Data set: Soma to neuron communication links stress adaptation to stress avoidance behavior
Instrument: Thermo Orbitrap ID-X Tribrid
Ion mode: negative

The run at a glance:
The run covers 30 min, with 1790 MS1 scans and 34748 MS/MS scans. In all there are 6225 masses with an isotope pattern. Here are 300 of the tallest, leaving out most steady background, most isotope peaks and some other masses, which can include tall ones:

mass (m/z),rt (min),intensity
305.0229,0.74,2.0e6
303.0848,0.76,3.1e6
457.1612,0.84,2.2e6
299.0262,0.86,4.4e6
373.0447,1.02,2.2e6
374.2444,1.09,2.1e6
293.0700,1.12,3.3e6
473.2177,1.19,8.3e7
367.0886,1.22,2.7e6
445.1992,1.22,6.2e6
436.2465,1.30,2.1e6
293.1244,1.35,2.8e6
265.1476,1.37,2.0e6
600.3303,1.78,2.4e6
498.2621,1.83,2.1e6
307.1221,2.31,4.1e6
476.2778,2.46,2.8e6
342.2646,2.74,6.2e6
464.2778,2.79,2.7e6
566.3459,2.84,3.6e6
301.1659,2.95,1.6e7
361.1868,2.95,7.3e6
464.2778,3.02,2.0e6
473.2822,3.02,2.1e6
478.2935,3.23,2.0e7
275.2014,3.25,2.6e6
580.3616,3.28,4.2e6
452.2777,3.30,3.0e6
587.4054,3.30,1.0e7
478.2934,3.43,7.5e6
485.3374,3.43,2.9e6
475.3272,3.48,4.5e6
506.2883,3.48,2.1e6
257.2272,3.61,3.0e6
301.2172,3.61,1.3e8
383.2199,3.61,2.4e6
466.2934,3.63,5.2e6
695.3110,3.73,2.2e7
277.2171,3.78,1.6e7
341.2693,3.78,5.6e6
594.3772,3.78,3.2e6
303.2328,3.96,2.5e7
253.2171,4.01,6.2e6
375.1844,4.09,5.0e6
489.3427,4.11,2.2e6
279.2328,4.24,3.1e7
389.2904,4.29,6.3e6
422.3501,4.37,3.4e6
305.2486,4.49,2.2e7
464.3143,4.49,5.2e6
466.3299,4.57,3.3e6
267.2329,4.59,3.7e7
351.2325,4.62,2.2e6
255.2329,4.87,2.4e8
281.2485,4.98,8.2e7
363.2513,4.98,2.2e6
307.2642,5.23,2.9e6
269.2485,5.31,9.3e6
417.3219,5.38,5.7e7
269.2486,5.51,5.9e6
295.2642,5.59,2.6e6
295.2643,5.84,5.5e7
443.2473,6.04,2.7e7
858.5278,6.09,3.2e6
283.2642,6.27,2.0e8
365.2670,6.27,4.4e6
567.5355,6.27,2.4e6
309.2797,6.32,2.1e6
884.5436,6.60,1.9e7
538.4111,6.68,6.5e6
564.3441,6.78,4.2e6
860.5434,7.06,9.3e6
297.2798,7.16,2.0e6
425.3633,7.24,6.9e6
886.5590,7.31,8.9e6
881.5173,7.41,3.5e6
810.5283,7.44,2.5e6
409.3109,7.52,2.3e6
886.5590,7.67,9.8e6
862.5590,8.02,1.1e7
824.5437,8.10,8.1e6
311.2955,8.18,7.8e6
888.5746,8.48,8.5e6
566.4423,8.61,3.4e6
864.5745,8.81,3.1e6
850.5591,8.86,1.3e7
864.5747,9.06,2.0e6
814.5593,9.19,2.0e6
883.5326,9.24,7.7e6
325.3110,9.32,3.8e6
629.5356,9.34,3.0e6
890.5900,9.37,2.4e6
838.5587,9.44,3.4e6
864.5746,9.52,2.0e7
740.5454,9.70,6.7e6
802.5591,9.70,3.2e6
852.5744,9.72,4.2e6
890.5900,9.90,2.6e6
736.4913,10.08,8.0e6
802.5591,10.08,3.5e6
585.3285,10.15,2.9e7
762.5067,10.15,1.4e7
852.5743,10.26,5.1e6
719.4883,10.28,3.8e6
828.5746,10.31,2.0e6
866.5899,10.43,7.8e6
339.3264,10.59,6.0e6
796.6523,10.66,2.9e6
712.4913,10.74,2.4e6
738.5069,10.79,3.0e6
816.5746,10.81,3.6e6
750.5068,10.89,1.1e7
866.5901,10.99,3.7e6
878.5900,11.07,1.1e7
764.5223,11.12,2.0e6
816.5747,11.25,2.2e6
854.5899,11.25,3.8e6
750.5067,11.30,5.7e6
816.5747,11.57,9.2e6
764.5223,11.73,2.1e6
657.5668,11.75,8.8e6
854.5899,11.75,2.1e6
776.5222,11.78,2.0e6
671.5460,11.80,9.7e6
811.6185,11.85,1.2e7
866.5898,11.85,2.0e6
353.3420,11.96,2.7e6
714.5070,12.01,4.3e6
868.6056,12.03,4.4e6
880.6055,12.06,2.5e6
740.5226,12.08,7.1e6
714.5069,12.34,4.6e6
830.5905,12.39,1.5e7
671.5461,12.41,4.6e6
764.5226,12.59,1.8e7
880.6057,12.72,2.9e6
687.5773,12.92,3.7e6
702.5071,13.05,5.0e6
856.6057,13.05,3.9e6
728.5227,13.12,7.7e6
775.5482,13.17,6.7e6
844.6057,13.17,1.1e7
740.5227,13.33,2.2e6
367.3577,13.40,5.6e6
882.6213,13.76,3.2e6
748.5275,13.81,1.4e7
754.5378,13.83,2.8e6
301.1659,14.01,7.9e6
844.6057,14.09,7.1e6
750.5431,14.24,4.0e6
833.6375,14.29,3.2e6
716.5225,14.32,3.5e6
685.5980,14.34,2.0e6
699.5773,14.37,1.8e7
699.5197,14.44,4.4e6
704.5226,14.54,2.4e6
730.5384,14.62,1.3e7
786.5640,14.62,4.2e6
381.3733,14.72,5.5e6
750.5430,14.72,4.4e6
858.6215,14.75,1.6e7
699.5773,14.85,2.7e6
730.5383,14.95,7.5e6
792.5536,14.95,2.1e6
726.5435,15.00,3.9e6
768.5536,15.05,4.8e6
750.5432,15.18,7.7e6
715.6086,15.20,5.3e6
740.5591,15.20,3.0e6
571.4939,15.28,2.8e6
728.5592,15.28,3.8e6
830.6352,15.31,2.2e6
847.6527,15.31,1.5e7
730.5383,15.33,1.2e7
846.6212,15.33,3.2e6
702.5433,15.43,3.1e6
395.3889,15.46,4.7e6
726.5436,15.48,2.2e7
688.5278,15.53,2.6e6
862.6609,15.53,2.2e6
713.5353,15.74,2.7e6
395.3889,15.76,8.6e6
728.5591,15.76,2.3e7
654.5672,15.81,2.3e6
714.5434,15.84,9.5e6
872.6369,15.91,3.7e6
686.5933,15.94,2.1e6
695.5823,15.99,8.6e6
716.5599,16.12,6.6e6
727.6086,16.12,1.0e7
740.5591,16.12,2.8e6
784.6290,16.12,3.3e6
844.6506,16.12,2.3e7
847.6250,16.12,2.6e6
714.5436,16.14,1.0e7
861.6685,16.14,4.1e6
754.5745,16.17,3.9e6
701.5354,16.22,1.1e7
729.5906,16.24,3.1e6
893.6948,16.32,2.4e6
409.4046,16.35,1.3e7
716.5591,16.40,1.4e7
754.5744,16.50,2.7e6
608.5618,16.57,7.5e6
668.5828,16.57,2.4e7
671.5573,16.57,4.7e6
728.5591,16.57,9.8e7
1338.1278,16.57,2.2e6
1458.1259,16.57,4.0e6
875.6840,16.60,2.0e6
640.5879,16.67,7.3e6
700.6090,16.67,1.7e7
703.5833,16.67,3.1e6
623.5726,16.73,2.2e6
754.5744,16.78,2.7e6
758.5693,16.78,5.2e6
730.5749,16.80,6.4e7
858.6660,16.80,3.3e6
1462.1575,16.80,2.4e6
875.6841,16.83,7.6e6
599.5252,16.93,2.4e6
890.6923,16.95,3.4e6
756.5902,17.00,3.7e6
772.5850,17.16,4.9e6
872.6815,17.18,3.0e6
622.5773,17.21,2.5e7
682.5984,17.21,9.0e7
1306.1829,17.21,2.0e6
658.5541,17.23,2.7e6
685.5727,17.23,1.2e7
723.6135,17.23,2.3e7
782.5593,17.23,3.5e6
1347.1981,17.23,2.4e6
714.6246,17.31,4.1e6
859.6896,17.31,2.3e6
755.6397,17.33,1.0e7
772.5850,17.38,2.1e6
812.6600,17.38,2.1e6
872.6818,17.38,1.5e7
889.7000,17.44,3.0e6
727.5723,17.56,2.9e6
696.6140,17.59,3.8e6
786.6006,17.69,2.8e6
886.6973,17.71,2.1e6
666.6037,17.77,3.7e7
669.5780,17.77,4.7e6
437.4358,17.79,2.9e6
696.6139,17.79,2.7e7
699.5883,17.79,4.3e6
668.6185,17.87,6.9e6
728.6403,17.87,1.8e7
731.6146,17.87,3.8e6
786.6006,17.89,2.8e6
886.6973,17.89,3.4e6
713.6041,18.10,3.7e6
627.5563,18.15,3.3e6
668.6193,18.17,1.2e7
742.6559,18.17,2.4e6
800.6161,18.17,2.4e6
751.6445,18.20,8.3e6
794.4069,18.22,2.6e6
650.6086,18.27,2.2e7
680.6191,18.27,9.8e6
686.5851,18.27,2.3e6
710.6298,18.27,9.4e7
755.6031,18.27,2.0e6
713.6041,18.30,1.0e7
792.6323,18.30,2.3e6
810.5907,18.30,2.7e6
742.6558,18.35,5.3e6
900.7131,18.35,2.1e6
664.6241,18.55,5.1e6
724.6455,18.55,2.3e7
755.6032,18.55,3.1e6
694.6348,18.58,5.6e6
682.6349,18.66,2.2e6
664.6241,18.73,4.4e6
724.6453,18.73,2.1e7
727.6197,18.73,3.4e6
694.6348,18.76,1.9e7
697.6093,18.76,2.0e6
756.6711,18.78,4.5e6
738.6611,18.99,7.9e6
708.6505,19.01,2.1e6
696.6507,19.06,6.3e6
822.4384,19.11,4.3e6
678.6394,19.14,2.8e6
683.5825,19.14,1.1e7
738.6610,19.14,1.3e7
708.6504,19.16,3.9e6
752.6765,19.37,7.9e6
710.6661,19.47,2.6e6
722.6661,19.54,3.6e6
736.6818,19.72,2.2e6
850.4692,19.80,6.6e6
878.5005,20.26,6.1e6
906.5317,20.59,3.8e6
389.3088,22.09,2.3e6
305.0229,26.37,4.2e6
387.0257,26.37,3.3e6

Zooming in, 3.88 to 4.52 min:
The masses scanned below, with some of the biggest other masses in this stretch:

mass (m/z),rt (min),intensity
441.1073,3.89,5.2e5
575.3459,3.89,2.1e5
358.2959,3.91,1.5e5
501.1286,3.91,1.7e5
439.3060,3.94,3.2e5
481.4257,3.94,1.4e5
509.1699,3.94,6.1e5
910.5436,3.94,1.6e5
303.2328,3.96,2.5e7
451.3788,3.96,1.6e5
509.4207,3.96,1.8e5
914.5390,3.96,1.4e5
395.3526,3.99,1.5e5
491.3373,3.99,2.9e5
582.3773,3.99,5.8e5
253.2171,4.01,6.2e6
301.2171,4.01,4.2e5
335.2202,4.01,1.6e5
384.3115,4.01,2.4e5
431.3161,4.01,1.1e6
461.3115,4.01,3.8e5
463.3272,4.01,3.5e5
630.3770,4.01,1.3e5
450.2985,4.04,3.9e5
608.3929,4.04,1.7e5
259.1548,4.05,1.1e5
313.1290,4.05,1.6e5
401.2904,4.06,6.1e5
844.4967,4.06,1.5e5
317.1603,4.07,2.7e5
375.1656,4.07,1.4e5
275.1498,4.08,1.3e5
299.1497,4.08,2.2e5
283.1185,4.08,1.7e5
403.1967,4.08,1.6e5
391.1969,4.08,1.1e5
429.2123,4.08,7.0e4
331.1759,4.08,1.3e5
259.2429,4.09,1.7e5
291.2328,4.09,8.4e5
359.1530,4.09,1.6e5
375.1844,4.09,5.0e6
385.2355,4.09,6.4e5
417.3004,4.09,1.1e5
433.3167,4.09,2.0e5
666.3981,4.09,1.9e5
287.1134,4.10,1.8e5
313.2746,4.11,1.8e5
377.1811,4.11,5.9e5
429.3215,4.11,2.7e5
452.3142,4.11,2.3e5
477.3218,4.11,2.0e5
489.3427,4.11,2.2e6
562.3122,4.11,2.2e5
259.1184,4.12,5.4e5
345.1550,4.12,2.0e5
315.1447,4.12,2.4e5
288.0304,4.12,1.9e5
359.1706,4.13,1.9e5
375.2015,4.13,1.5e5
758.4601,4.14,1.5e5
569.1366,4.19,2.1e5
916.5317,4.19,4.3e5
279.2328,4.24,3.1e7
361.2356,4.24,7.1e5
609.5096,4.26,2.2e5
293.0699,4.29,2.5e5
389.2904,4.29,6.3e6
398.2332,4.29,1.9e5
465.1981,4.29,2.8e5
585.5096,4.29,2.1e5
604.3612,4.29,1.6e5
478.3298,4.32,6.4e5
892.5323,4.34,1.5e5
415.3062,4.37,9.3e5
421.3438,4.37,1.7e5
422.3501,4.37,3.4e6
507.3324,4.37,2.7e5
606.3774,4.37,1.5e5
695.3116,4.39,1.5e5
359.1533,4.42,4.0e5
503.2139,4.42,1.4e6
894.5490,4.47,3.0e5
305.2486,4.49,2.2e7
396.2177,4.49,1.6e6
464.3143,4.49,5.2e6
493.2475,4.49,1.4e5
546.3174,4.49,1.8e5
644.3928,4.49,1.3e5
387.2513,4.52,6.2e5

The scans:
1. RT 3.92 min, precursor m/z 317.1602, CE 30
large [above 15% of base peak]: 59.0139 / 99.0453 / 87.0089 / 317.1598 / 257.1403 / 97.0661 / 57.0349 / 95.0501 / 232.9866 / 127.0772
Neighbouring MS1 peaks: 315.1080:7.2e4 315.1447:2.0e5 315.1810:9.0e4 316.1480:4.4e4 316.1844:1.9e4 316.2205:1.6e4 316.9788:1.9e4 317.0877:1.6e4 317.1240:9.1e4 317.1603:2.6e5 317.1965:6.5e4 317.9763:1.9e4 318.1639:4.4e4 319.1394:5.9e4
Composition C15H25O7-; not identified further. Confidence 0.92.
Annotated peaks:
  57.0349 C3H5O-
  59.0139 C2H3O2-
  87.0089 C3H3O3-
  95.0501 C6H7O-
  97.0661 C6H9O-
  99.0453 C5H7O2-
  127.0772 C7H11O2-
  257.1403 C13H21O5- loss of C2H4O2
  317.1598 precursor

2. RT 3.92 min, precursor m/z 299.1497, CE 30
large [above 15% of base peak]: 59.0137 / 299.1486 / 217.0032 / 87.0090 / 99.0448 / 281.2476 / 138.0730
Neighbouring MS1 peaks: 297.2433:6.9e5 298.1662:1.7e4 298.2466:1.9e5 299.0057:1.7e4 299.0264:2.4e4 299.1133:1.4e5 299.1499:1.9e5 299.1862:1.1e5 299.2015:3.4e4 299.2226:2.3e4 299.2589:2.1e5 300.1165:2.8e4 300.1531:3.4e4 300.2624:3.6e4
Composition C15H23O6-; not identified further. Another ion of the same compound would help confirm this. Confidence 0.97.
Annotated peaks:
  59.0137 C2H3O2-
  87.0090 C3H3O3-
  99.0448 C5H7O2-
  299.1486 precursor

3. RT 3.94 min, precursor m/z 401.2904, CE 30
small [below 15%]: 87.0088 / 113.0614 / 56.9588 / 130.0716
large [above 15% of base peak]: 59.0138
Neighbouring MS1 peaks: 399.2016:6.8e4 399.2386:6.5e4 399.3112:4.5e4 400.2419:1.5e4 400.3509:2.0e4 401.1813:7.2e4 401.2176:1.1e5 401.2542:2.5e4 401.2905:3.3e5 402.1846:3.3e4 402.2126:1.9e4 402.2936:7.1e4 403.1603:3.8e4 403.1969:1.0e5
Composition C22H41O6-; not identified further. Confidence 0.98.
Annotated peaks:
  59.0138 C2H3O2-
  87.0088 C3H3O3-

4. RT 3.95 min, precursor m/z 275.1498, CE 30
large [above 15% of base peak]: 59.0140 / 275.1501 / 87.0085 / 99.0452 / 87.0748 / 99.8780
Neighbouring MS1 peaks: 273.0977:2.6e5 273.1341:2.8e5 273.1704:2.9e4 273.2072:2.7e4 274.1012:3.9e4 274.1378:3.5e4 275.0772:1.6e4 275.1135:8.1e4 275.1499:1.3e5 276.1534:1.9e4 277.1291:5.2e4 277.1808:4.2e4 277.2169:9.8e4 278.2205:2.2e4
Composition C13H23O6-; not identified further. Confidence 0.93.
Annotated peaks:
  59.0140 C2H3O2-
  87.0085 C3H3O3-
  99.0452 C5H7O2-
  275.1501 precursor

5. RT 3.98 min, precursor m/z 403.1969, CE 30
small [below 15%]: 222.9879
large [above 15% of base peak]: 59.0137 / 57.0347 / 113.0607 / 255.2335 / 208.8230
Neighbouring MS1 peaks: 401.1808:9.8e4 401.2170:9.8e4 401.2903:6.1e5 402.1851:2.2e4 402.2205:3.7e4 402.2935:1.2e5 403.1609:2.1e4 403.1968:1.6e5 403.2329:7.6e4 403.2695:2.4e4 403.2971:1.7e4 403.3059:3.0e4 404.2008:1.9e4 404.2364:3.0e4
Composition C19H31O9-; not identified further. Confidence 0.97.
Annotated peaks:
  57.0347 C3H5O-
  59.0137 C2H3O2-
  113.0607 C6H9O2-

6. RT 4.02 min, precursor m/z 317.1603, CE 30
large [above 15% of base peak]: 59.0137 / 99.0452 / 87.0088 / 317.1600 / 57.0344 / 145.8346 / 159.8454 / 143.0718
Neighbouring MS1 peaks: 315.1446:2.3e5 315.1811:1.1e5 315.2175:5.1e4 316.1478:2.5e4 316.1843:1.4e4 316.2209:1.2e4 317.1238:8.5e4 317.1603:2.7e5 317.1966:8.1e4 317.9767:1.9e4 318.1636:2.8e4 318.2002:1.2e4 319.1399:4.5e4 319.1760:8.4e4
Composition C15H25O7-; not identified further. Confidence 0.92.
Annotated peaks:
  57.0344 C3H5O-
  59.0137 C2H3O2-
  87.0088 C3H3O3-
  99.0452 C5H7O2-
  143.0718 C7H11O3-
  317.1600 precursor

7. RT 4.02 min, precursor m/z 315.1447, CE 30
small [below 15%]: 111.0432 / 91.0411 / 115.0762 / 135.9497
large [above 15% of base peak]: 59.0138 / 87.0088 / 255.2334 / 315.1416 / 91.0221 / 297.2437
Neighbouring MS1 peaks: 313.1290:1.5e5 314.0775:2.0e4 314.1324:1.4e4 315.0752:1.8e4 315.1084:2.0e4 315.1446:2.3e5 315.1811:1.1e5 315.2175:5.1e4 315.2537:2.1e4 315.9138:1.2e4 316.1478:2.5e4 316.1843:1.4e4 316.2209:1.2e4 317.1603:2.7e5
Composition C15H23O7-; not identified further. Another ion of the same compound would help confirm this. Confidence 0.92.
Annotated peaks:
  59.0138 C2H3O2-
  87.0088 C3H3O3-
  115.0762 C6H11O2-
  315.1416 precursor

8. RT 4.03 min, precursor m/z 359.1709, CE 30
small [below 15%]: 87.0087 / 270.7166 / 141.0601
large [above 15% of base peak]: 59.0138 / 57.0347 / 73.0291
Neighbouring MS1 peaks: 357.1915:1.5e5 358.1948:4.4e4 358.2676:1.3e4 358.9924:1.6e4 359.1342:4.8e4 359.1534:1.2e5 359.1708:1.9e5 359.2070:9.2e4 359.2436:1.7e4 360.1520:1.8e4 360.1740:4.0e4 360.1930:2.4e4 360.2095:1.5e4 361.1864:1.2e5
Composition C17H27O8-; not identified further. Confidence 0.99.
Annotated peaks:
  57.0347 C3H5O-
  59.0138 C2H3O2-
  73.0291 C3H5O2-
  87.0087 C3H3O3-

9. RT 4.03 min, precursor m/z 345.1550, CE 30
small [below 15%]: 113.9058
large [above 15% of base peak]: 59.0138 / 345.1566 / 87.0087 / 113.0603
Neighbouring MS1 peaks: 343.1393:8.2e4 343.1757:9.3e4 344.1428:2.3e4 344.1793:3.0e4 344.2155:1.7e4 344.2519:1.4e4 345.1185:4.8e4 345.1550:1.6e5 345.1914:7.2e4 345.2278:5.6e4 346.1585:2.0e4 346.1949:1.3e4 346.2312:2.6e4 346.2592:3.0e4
Composition C16H25O8-; not identified further. Confidence 0.93.
Annotated peaks:
  59.0138 C2H3O2-
  87.0087 C3H3O3-
  113.0603 C6H9O2-
  345.1566 precursor

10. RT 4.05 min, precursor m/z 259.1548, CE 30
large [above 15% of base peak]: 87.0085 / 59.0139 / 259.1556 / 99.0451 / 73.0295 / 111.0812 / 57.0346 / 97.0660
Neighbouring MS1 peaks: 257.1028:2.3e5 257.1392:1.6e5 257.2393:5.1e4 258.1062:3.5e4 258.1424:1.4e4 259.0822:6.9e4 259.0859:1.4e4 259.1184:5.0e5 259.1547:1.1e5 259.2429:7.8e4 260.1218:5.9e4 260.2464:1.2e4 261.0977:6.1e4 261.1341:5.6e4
Composition C13H23O5-; not identified further. Confidence 1.00.
Annotated peaks:
  57.0346 C3H5O-
  59.0139 C2H3O2-
  73.0295 C3H5O2-
  87.0085 C3H3O3-
  97.0660 C6H9O-
  99.0451 C5H7O2-
  111.0812 C7H11O-
  259.1556 precursor

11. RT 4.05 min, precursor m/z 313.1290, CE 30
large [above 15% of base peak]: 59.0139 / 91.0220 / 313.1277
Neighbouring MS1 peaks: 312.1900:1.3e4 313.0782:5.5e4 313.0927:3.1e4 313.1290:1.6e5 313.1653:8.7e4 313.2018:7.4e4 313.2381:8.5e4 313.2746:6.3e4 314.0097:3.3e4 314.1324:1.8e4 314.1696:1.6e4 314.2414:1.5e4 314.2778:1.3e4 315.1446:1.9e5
Composition C15H21O7-; not identified further. Another ion of the same compound would help confirm this. Confidence 0.96.
Annotated peaks:
  59.0139 C2H3O2-
  313.1277 precursor

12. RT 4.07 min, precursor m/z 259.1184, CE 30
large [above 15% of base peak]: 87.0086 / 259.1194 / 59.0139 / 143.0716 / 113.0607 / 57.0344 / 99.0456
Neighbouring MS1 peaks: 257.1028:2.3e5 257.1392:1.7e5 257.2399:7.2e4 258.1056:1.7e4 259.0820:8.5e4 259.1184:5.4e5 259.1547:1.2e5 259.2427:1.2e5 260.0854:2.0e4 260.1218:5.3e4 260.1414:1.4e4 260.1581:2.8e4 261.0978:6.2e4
Composition C12H19O6-; not identified further. Confidence 1.00.
Annotated peaks:
  57.0344 C3H5O-
  59.0139 C2H3O2-
  87.0086 C3H3O3-
  99.0456 C5H7O2-
  113.0607 C6H9O2-
  143.0716 C7H11O3-
  259.1194 precursor

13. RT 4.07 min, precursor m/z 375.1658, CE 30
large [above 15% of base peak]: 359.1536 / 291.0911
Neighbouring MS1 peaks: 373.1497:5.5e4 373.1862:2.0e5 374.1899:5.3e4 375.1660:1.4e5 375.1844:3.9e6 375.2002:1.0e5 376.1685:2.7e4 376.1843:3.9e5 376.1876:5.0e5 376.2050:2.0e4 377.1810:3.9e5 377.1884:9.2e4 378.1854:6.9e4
Ion formula probably C17H27O9-. Another ion of the same compound would help confirm this. Some main peaks are unassigned, so the spectrum may be mixed. The spectrum may be mixed.

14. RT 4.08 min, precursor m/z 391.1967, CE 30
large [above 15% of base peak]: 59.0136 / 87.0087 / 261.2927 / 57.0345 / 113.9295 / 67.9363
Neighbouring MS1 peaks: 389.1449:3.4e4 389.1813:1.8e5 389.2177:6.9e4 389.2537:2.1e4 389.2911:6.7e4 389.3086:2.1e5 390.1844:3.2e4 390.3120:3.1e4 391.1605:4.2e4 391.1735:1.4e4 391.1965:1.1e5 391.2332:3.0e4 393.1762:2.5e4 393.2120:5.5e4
Composition C18H31O9-; not identified further. Confidence 0.93.
Annotated peaks:
  57.0345 C3H5O-
  59.0136 C2H3O2-
  87.0087 C3H3O3-

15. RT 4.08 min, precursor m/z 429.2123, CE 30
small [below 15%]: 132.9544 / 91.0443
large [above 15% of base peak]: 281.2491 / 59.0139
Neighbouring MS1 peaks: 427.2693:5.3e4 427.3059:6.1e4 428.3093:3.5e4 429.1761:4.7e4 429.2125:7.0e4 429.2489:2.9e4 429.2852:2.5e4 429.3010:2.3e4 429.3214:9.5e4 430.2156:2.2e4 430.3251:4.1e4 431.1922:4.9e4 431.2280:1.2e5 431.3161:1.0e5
Ion formula probably C21H33O9-. A better scan would help confirm this. Confidence 0.71. The spectrum may be mixed.
Annotated peaks:
  59.0139 C2H3O2-

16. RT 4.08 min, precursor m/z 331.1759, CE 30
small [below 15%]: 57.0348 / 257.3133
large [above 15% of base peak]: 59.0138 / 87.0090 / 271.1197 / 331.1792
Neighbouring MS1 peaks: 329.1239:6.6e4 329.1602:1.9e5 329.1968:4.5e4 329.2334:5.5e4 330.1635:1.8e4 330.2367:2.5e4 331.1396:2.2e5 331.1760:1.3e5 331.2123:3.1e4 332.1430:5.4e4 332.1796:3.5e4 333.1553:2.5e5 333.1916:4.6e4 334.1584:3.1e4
Composition C16H27O7-; not identified further. Confidence 0.98.
Annotated peaks:
  57.0348 C3H5O-
  59.0138 C2H3O2-
  87.0090 C3H3O3-
  331.1792 precursor

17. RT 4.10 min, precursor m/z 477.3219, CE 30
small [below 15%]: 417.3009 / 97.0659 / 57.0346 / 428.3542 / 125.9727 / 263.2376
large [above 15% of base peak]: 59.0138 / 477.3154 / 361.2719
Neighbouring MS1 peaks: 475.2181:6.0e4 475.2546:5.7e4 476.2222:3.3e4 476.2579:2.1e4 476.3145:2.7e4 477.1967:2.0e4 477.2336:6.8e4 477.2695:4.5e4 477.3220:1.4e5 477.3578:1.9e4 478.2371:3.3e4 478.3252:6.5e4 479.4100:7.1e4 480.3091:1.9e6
Ion formula probably C28H45O6-. Confidence 0.65. The spectrum may be mixed.
Annotated peaks:
  57.0346 C3H5O-
  59.0138 C2H3O2-
  97.0659 C6H9O-
  263.2376 C18H31O-
  417.3009 C26H41O4- loss of C2H4O2

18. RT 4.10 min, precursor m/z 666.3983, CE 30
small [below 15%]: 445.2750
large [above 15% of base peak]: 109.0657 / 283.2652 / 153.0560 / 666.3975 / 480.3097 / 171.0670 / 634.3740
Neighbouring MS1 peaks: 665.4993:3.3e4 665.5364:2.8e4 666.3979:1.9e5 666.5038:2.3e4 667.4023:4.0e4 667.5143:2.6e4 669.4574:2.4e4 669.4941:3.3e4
Neutral losses: CH4O to 634.3740. Formula: undetermined. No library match.

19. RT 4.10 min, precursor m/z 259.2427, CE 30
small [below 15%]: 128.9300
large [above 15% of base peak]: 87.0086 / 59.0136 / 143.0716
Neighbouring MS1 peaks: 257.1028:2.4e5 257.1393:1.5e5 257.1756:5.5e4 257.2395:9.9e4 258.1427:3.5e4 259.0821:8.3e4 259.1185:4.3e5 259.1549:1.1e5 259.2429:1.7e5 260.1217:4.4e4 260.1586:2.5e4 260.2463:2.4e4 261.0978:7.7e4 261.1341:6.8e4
Composition C19H31-; not identified further. Possibly formed in the source. Some main peaks are unassigned, so the spectrum may be mixed. The spectrum may be mixed.

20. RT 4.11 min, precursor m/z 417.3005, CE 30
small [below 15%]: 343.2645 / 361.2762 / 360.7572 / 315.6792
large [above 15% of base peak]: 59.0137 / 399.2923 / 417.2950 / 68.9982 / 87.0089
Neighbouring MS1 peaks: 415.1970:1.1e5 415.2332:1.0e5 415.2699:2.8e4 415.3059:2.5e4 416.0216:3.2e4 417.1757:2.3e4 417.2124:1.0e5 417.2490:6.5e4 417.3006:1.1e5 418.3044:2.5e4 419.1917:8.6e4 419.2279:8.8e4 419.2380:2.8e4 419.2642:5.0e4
Composition C26H41O4-; not identified further. Confidence 0.99.
Annotated peaks:
  59.0137 C2H3O2-
  68.9982 C3HO2-
  87.0089 C3H3O3-
  343.2645 C23H35O2- loss of C3H6O2

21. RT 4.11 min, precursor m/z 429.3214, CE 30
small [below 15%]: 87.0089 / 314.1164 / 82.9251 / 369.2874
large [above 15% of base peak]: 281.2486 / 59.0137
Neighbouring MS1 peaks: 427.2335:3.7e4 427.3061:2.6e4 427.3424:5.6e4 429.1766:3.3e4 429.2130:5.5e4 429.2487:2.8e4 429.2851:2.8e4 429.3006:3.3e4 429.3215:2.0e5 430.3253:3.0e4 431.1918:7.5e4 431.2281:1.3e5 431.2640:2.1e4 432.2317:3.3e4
Ion formula probably C24H45O6-. A better scan would help confirm this. Confidence 0.86.
Annotated peaks:
  59.0137 C2H3O2-
  87.0089 C3H3O3-
  281.2486 C18H33O2-

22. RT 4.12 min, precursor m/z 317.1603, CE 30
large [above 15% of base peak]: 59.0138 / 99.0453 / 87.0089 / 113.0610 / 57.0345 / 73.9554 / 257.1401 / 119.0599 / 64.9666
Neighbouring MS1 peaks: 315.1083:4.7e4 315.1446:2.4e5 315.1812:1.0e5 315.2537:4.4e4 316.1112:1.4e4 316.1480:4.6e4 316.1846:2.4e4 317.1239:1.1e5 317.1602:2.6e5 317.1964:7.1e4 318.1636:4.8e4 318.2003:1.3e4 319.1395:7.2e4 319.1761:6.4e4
Composition C15H25O7-; not identified further. Confidence 0.92.
Annotated peaks:
  57.0345 C3H5O-
  59.0138 C2H3O2-
  87.0089 C3H3O3-
  99.0453 C5H7O2-
  113.0610 C6H9O2-
  257.1401 C13H21O5- loss of C2H4O2

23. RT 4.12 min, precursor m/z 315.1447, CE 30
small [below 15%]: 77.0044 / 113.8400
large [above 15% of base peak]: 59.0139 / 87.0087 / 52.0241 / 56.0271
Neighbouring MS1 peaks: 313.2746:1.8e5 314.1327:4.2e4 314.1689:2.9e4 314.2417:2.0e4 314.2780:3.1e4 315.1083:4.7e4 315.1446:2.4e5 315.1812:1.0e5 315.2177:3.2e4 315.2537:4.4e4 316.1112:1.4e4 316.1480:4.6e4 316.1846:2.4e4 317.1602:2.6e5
Composition C15H23O7-; not identified further. Another ion of the same compound would help confirm this. Confidence 0.91.
Annotated peaks:
  59.0139 C2H3O2-
  87.0087 C3H3O3-

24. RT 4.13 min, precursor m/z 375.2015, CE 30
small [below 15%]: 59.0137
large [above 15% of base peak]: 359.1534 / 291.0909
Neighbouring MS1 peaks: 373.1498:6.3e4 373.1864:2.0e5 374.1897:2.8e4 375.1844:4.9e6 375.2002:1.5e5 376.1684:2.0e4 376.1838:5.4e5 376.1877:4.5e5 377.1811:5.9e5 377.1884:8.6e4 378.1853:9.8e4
Ion formula probably C18H31O8-. A better scan would help confirm this. Some main peaks are unassigned, so the spectrum may be mixed. The spectrum may be mixed.

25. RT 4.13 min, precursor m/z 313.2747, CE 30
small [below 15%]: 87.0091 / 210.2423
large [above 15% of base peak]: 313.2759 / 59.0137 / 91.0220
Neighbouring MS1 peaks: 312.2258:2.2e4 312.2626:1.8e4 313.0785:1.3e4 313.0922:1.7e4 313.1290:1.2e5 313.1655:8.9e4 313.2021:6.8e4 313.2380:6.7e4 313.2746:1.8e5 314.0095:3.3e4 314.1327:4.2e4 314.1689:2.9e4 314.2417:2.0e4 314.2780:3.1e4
Ion formula probably C19H37O3-. A better scan would help confirm this. Confidence 0.76. The spectrum may be mixed.
Annotated peaks:
  59.0137 C2H3O2-
  87.0091 C3H3O3-
  313.2759 precursor

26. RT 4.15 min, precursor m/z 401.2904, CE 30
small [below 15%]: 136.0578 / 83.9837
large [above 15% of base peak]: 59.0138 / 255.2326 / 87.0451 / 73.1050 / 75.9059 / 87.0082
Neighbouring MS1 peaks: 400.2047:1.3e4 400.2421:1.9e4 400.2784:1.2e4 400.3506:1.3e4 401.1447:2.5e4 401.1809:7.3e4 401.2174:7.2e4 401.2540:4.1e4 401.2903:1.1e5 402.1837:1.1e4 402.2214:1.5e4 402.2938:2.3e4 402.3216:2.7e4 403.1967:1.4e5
Composition C22H41O6-; not identified further. Confidence 0.99.
Annotated peaks:
  59.0138 C2H3O2-
  87.0082 C3H3O3-
  87.0451 C4H7O2-
  255.2326 C16H31O2-

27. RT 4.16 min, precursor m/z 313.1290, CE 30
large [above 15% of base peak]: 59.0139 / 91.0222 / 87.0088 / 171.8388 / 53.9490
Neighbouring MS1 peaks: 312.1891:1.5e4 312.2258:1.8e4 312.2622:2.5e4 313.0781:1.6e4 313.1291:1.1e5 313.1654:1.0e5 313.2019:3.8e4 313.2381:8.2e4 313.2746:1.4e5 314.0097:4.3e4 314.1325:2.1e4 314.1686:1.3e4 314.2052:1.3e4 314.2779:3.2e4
Composition C15H21O7-; not identified further. Another ion of the same compound would help confirm this. Confidence 0.91.
Annotated peaks:
  59.0139 C2H3O2-
  87.0088 C3H3O3-

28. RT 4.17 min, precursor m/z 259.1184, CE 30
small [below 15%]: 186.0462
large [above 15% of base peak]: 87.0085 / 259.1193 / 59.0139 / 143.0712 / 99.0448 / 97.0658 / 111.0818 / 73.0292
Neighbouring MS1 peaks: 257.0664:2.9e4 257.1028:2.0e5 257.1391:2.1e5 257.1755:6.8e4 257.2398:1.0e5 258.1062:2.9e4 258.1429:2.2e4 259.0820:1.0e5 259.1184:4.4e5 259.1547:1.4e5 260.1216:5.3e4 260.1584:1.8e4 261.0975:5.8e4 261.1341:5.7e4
Composition C12H19O6-; not identified further. Confidence 1.00.
Annotated peaks:
  59.0139 C2H3O2-
  73.0292 C3H5O2-
  87.0085 C3H3O3-
  97.0658 C6H9O-
  99.0448 C5H7O2-
  111.0818 C7H11O-
  143.0712 C7H11O3-
  259.1193 precursor

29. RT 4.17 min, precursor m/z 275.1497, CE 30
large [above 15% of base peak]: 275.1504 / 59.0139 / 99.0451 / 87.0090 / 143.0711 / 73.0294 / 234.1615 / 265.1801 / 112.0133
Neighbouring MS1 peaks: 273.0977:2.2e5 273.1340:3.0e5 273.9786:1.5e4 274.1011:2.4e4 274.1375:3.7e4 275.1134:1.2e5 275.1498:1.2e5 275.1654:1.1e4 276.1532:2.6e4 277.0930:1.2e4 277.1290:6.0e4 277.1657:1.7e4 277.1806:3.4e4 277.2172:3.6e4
Composition C13H23O6-; not identified further. Confidence 0.99.
Annotated peaks:
  59.0139 C2H3O2-
  73.0294 C3H5O2-
  87.0090 C3H3O3-
  99.0451 C5H7O2-
  143.0711 C7H11O3-
  275.1504 precursor

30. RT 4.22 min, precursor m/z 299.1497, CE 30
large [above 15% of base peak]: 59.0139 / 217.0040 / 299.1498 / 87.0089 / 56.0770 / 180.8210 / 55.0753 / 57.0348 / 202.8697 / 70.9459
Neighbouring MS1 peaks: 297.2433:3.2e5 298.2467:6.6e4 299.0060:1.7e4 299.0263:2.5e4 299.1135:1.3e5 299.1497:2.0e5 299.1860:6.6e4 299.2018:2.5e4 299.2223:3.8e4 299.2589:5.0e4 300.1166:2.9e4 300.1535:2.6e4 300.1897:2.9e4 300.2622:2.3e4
Ion formula probably C15H23O6-. A better scan would help confirm this. The spectrum may be mixed.

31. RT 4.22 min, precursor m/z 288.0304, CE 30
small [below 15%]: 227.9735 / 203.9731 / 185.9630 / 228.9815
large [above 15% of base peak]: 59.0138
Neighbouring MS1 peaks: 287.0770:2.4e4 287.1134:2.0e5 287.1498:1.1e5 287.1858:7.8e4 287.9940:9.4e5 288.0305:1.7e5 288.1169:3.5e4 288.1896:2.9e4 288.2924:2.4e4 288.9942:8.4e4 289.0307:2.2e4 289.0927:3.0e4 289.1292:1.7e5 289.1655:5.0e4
Tentative formulas, best first: C11H12Cl2N3O2- 0.58. Top candidate: [M-H]- of C11H13Cl2N3O2. If C11H12Cl2N3O2-: fragments: 227.9735 C8H4Cl2N3O-, 203.9731 C6H4Cl2N3O-, 185.9630 C6H2Cl2N3-, 59.0138 C2H3O2-. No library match. The spectrum may be mixed.

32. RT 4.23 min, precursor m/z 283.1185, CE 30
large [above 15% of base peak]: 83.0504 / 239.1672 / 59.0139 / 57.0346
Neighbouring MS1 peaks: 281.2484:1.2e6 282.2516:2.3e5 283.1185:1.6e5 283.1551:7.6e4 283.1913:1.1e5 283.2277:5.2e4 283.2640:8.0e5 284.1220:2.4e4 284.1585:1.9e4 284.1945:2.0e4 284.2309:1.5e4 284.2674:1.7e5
Composition C14H19O6-; not identified further. A better scan would help confirm this. Confidence 0.91. The spectrum may be mixed.
Annotated peaks:
  57.0346 C3H5O-
  59.0139 C2H3O2-
  83.0504 C5H7O-

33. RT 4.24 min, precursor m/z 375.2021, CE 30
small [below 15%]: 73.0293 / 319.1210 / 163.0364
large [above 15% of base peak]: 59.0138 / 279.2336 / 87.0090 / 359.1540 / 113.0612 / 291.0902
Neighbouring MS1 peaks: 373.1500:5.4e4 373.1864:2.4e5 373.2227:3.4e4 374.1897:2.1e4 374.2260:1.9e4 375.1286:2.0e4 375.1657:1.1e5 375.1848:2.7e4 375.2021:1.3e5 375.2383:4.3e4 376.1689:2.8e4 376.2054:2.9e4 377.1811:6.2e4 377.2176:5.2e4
Ion formula probably C18H31O8-. A better scan would help confirm this. Confidence 0.88. The spectrum may be mixed.
Annotated peaks:
  59.0138 C2H3O2-
  73.0293 C3H5O2-
  87.0090 C3H3O3-
  113.0612 C6H9O2-

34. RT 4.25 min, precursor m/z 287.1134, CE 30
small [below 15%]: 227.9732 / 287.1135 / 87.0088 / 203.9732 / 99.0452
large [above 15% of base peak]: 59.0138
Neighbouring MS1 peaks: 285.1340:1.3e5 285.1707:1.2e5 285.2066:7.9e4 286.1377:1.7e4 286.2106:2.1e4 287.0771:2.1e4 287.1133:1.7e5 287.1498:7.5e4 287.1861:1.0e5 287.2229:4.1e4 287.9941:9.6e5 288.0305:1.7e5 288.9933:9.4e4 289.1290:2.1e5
Ion formula probably C13H19O7-. Confidence 0.56. The spectrum may be mixed.
Annotated peaks:
  59.0138 C2H3O2-
  87.0088 C3H3O3-
  99.0452 C5H7O2-
  287.1135 precursor

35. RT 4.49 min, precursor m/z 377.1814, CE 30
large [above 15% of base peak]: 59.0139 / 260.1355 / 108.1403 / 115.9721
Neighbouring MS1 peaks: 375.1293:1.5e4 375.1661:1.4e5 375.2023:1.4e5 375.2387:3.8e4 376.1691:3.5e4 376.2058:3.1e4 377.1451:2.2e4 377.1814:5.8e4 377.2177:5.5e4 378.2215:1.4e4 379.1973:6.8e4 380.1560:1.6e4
Ion formula probably C17H29O9-. A better scan would help confirm this. Some main peaks are unassigned, so the spectrum may be mixed. The spectrum may be mixed.

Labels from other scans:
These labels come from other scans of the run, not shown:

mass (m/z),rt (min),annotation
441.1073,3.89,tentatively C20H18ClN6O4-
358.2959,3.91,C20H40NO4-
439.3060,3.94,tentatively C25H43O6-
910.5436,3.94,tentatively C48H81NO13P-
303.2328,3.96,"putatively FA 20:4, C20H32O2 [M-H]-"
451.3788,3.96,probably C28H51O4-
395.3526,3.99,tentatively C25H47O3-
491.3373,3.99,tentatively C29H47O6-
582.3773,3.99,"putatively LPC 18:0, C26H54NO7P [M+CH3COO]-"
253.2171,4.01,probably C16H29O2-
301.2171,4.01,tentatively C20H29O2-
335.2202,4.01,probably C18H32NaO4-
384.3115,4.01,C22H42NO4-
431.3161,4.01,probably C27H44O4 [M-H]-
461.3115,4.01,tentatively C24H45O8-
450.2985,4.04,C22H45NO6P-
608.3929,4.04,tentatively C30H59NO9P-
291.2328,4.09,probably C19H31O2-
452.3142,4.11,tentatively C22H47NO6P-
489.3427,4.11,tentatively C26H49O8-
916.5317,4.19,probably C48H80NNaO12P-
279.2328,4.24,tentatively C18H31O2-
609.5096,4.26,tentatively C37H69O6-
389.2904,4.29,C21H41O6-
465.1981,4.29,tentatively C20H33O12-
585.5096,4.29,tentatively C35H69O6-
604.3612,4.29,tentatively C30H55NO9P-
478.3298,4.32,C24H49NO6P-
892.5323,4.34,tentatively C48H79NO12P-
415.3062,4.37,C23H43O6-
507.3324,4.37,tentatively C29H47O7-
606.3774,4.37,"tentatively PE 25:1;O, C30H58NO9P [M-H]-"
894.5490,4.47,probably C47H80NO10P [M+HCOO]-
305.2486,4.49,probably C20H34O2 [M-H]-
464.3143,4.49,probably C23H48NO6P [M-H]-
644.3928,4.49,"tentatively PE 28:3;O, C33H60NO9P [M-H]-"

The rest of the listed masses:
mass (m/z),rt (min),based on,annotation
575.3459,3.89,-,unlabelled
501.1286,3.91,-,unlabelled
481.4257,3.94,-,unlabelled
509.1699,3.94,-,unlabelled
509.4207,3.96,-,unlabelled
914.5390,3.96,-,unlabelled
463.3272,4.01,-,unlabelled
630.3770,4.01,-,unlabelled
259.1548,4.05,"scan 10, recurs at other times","C13H23O5- (perhaps background, or a peak's tail)"
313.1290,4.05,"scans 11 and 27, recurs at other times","probably C15H21O7- (perhaps background, or a peak's tail)"
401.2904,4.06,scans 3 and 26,C22H41O6-
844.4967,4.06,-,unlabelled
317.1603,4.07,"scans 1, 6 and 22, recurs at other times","C15H25O7- (perhaps background, or a peak's tail)"
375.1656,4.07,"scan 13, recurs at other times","tentatively C17H27O9- (the spectrum may be mixed) (perhaps background, or a peak's tail)"
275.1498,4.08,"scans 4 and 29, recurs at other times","C13H23O6- (perhaps background, or a peak's tail)"
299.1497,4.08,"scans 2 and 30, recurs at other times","probably C15H23O6- (perhaps background, or a peak's tail)"
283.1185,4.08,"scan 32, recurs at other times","probably C14H19O6- (the spectrum may be mixed) (perhaps background, or a peak's tail)"
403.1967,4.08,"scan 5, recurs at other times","C19H31O9- (perhaps background, or a peak's tail)"
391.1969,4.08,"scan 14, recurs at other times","C18H31O9- (perhaps background, or a peak's tail)"
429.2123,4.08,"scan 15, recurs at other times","tentatively C21H33O9- (the spectrum may be mixed) (perhaps background, or a peak's tail)"
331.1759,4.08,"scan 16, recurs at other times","C16H27O7- (perhaps background, or a peak's tail)"
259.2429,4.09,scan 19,probably C19H31- (the spectrum may be mixed)
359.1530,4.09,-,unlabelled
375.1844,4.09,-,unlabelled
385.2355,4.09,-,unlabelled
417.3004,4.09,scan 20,C26H41O4-
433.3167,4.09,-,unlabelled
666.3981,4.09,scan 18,unlabelled
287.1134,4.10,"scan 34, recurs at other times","tentatively C13H19O7- (the spectrum may be mixed) (perhaps background, or a peak's tail)"
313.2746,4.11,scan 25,tentatively C19H37O3- (the spectrum may be mixed)
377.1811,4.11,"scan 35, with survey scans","probably an isotope peak of 375.1844, and not the ion that its scan alone suggests"
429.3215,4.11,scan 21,tentatively C24H45O6-
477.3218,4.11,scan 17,tentatively C28H45O6- (the spectrum may be mixed)
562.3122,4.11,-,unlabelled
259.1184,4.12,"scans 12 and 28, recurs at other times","C12H19O6- (perhaps background, or a peak's tail)"
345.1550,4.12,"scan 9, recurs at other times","C16H25O8- (perhaps background, or a peak's tail)"
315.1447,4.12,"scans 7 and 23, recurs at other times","probably C15H23O7- (perhaps background, or a peak's tail)"
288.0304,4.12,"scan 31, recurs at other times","unlabelled (perhaps background, or a peak's tail)"
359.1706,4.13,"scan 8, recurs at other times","C17H27O8- (perhaps background, or a peak's tail)"
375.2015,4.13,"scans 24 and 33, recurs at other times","tentatively C18H31O8- (the spectrum may be mixed) (perhaps background, or a peak's tail)"
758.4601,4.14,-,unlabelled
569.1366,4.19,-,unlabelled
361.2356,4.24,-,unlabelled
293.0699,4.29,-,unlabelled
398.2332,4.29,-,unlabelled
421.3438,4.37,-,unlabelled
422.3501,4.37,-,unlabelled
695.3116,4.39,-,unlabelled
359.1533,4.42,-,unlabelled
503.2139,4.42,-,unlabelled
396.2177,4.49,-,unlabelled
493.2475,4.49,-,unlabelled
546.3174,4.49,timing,probably [M-H+CH3COONa]- of the molecule that gives 464.3143 (C23H48NO6P)
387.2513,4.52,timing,probably [M-H+CH3COONa]- of the molecule that gives 305.2486 (C20H34O2)

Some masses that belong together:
- At 4.49 min, 2 masses probably come from one molecule, C20H34O2: 305.2486 [M-H]- and 387.2513 [M-H+CH3COONa]-.
- At 4.49 min, 2 masses probably come from one molecule, C23H48NO6P: 464.3143 [M-H]- and 546.3174 [M-H+CH3COONa]-.